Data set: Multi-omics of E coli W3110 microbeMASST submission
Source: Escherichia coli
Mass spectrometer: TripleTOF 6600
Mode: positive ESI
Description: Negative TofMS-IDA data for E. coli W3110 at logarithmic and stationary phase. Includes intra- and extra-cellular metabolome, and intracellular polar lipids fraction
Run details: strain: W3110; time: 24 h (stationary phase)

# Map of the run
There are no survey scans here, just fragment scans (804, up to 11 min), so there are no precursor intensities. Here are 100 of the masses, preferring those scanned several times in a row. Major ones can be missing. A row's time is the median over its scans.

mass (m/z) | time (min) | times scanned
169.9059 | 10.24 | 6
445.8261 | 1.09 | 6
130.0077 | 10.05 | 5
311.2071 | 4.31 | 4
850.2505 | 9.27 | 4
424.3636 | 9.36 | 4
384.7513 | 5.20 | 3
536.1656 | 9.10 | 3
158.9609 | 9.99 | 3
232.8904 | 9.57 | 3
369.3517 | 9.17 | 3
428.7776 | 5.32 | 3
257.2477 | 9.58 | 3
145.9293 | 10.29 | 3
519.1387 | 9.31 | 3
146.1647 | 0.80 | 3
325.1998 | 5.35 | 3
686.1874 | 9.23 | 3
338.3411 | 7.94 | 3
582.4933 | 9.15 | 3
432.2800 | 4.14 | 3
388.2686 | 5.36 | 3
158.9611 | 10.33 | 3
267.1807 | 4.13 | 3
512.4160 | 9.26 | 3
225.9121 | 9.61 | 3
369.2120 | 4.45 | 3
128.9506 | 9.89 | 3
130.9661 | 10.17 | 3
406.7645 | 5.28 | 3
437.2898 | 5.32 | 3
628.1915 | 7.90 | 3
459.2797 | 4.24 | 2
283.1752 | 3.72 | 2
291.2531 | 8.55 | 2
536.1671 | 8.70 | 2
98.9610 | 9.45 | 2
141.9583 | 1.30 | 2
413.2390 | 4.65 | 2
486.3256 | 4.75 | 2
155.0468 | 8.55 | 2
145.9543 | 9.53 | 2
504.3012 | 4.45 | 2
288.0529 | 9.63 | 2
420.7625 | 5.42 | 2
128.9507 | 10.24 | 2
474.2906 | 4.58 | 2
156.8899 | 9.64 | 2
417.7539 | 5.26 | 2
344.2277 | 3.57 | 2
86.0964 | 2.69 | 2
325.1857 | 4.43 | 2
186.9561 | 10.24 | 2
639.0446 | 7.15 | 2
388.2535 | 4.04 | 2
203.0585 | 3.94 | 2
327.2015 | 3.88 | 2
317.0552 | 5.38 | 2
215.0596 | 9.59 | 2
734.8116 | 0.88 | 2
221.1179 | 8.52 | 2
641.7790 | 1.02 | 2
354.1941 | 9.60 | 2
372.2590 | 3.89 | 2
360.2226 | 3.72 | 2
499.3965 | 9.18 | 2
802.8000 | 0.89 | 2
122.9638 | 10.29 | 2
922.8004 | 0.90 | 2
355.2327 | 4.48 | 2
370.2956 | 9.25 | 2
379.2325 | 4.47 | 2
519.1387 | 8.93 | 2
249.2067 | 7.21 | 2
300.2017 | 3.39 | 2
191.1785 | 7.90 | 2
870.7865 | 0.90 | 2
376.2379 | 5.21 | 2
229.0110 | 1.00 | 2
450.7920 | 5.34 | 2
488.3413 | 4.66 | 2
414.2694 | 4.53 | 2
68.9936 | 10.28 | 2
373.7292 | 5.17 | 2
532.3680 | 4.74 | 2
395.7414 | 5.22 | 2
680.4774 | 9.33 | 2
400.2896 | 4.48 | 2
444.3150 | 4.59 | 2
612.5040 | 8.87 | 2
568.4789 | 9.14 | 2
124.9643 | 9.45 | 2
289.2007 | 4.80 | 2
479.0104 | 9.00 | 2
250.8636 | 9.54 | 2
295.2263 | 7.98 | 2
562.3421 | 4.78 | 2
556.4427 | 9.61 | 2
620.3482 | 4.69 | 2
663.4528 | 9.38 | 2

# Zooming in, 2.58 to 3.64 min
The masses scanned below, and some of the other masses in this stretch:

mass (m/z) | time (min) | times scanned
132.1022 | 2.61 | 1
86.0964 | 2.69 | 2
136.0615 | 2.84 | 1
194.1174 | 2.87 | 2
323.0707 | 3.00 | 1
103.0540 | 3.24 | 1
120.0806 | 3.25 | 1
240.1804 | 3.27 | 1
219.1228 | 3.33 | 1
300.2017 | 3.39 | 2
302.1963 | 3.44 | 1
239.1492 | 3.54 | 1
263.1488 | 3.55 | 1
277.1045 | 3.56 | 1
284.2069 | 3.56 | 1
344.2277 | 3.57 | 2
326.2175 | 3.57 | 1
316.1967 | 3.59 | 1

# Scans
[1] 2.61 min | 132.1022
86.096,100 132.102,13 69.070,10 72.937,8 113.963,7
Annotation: Likely formula C6H13NO2 ([M+H]+, ion C6H14NO2+). Class: Carboxylic acids and derivatives.
Possible structures for C6H13NO2 [M+H]+ (probability):
Leucine, CC(C)CC(N)C(=O)O, p=30%
Isoleucine, CCC(C)C(N)C(=O)O, p=9%
Norleucine, CCCCC(N)C(=O)O, p=6%
other, p=55%
Assigned peaks:
132.102: C6H14NO2+ precursor
86.096: C5H12N+ (CH2O2 lost)
69.070: C5H9+ (CH5NO2 lost)

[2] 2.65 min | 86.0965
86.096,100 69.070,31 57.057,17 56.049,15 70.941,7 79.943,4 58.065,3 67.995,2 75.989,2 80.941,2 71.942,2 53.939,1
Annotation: The ion is C5H12N+.
Assigned peaks:
86.096: C5H12N+ precursor
69.070: C5H9+ (NH3 lost)
58.065: C3H8N+ (C2H4 lost)
56.049: C3H6N+ (C2H6 lost)

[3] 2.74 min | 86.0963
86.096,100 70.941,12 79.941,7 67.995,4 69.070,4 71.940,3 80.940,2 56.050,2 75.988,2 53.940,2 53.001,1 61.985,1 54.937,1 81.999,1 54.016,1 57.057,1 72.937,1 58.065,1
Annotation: Likely formula C5H11N ([M+H]+, ion C5H12N+).

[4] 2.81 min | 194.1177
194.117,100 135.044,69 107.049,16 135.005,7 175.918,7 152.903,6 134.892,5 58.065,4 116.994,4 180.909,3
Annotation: The ion is C11H16NO2+. A better scan would help confirm this.
Assigned peaks:
194.117: C11H16NO2+ precursor
135.044: C8H7O2+ (C3H9N lost)
107.049: C7H7O+ (C4H9NO lost)
58.065: C3H8N+ (C8H8O2 lost)

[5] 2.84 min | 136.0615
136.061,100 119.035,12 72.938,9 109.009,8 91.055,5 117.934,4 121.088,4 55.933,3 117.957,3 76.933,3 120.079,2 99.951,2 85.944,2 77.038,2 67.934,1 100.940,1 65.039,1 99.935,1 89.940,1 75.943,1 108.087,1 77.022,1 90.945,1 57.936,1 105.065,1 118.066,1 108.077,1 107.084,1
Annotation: The ion is C5H6N5+.

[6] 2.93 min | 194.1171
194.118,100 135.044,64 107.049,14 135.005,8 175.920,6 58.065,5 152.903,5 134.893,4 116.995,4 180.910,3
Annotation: Tentatively (4-carboxyphenyl)methyl-trimethylazanium, C[N+](C)(C)Cc1ccc(C(=O)O)cc1 (C11H16NO2, [M]+). A better scan would help confirm this.
Possible structures for C11H16NO2 [M]+ (probability):
(4-carboxyphenyl)methyl-trimethylazanium, C[N+](C)(C)Cc1ccc(C(=O)O)cc1, p=51%
(3-carboxyphenyl)methyl-trimethylazanium, C[N+](C)(C)Cc1cccc(C(=O)O)c1, p=6%
other, p=43%
Assigned peaks:
194.118: C11H16NO2+ precursor
135.044: C8H7O2+ (C3H9N lost)
107.049: C7H7O+ (C4H9NO lost)
58.065: C3H8N+ (C8H8O2 lost)

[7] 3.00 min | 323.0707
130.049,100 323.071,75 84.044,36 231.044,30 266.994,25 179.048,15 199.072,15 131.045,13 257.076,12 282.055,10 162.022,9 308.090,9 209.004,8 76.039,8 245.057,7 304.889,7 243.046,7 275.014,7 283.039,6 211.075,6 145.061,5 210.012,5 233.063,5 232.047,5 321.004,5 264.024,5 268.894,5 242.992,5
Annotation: Low-mass fragments fit 84.044 C4H6NO+, 76.039 C2H6NO2+. Possible markers: 84.044 (glutamate or glutamine fragment). Formula candidates: C14H15N2O5S+ 0.10. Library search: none.

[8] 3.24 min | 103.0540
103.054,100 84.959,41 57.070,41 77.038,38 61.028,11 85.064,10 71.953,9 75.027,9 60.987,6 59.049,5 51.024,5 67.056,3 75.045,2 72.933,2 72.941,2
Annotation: Best ion formula, uncertain: C8H7+. This spectrum alone may not be enough to confirm it.

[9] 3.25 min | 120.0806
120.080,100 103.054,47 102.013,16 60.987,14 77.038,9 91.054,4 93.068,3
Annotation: Best ion formula, uncertain: C8H10N+. This spectrum alone may not be enough to confirm it.
Assigned peaks:
120.080: C8H10N+ precursor
103.054: C8H7+ (NH3 lost)
91.054: C7H7+ (CH3N lost)
77.038: C6H5+ (C2H5N lost)

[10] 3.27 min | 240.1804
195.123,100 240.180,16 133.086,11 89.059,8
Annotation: Likely formula C10H22O5 ([M+NH4]+, ion C10H26NO5+).
Possible structures for C10H22O5 [M+NH4]+ (probability):
3,6,9,12-Tetraoxatetradecan-1-ol, CCOCCOCCOCCOCCO, p=25%
Tetraglyme, COCCOCCOCCOCCOC, p=5%
other, p=70%
Assigned peaks:
240.180: C10H26NO5+ precursor
195.123: C8H19O5+ (C2H7N lost)
89.059: C4H9O2+

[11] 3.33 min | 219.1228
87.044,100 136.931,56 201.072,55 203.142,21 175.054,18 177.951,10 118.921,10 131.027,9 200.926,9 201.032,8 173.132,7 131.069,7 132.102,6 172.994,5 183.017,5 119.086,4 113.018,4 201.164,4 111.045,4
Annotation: Low-mass fragments fit 87.044 C4H7O2+. Formula: undetermined. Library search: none.

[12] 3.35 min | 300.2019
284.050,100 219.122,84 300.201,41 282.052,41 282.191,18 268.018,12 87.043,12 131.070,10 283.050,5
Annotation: Mass differences fit H2O to 282.191. Low-mass fragments fit 87.043 C4H7O2+. Formula: undetermined. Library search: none.

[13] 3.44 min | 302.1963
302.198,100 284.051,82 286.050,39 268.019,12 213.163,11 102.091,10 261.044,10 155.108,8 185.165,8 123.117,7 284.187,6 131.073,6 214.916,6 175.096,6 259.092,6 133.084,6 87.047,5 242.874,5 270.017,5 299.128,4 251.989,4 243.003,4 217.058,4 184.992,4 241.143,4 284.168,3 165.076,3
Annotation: Best ion formula, uncertain: C15H28NO5+. A better scan would help confirm this.

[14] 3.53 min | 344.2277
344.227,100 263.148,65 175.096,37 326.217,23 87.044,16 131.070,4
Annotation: The ion is C14H34NO8+. Class: Organooxygen compounds.
Assigned peaks:
344.227: C14H34NO8+ precursor
326.217: C14H32NO7+ (H2O lost)
263.148: C12H23O6+
175.096: C8H15O4+
131.070: C6H11O3+
87.044: C4H7O2+

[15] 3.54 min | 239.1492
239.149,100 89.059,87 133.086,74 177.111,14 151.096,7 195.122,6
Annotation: The ion is C10H23O6+. Class: Organooxygen compounds. Possibly formed in the source.
Assigned peaks:
239.149: C10H23O6+ precursor
195.122: C8H19O5+ (C2H4O lost)
177.111: C8H17O4+ (C2H6O2 lost)
151.096: C6H15O4+ (C4H8O2 lost)
133.086: C6H13O3+ (C4H10O3 lost)
89.059: C4H9O2+ (C6H14O4 lost)

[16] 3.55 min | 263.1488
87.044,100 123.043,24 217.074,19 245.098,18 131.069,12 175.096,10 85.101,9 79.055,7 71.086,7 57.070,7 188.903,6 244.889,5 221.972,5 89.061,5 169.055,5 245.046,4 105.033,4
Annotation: Best ion formula, uncertain: C12H23O6+.
Possible structures for C12H22O6 [M+H]+ (probability):
2-[2-[2-(2-ethenoxyethoxy)ethoxy]ethoxy]ethyl acetate, C=COCCOCCOCCOCCOC(C)=O, p=18%
1,4,7,10,13,16-hexaoxacyclooctadec-17-ene, C1=COCCOCCOCCOCCOCCO1, p=4%
other, p=78%
Assigned peaks:
175.096: C8H15O4+ (C4H8O2 lost)
123.043: C7H7O2+
105.033: C7H5O+
87.044: C4H7O2+ (C8H16O4 lost)
85.101: C6H13+ (C6H10O6 lost)
79.055: C6H7+
71.086: C5H11+ (C7H12O6 lost)
57.070: C4H9+

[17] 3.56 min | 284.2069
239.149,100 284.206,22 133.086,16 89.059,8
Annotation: Tentatively 3,6,9,12,15-Pentaoxaheptadecan-1-ol, CCOCCOCCOCCOCCOCCO (C12H26O6, [M+NH4]+). Class: Organooxygen compounds.
Possible structures for C12H26O6 [M+NH4]+ (probability):
3,6,9,12,15-Pentaoxaheptadecan-1-ol, CCOCCOCCOCCOCCOCCO, p=52%
other, p=48%
Assigned peaks:
284.206: C12H30NO6+ precursor
239.149: C10H23O6+ (C2H7N lost)
133.086: C6H13O3+
89.059: C4H9O2+

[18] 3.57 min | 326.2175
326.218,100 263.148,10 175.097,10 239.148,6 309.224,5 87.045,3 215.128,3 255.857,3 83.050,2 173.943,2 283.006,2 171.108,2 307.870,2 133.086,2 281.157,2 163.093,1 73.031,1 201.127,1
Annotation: Best ion formula, uncertain: C14H32NO7+. Another ion of the same compound would help confirm this.
Assigned peaks:
326.218: C14H32NO7+ precursor
281.157: C12H25O7+ (C2H7N lost)
263.148: C12H23O6+
239.148: C10H23O6+ (C4H9NO lost)
215.128: C11H19O4+
175.097: C8H15O4+
133.086: C6H13O3+ (C8H19NO4 lost)
87.045: C4H7O2+
83.050: C5H7O+

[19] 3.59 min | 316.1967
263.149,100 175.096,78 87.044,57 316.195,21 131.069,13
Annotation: Low-mass fragments fit 87.044 C4H7O2+. Formula: undetermined. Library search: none.

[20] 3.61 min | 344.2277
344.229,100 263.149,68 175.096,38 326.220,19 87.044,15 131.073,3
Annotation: Tentatively heptaethylene glycol, OCCOCCOCCOCCOCCOCCOCCO (C14H30O8, [M+NH4]+). Class: Organooxygen compounds.
Possible structures for C14H30O8 [M+NH4]+ (probability):
heptaethylene glycol, OCCOCCOCCOCCOCCOCCOCCO, p=51%
other, p=49%
Assigned peaks:
344.229: C14H34NO8+ precursor
263.149: C12H23O6+
175.096: C8H15O4+
87.044: C4H7O2+

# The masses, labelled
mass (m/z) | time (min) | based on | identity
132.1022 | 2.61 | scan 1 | probably C6H13NO2 [M+H]+
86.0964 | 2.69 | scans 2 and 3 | probably C5H11N [M+H]+
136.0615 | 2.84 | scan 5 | probably C5H6N5+
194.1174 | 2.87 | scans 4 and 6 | tentatively (4-carboxyphenyl)methyl-trimethylazanium, C11H16NO2 [M]+, usually a lab contaminant
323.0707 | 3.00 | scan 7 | not assigned
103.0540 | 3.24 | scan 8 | tentatively C8H7+
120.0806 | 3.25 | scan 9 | tentatively C8H10N+
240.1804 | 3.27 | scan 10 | probably C10H22O5 [M+NH4]+, in a PEG-type series, so probably a contaminant
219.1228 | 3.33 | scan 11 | not assigned
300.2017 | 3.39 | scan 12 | not assigned
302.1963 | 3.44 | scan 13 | tentatively C15H28NO5+
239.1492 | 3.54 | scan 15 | C10H23O6+, in a PEG-type series, so probably a contaminant
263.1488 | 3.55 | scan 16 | tentatively C12H23O6+
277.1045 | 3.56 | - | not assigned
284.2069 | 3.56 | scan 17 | tentatively 3,6,9,12,15-Pentaoxaheptadecan-1-ol, C12H26O6 [M+NH4]+, usually a lab contaminant
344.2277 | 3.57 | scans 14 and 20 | tentatively heptaethylene glycol, C14H30O8 [M+NH4]+, usually a lab contaminant
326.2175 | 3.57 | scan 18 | tentatively C14H32NO7+
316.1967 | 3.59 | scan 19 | not assigned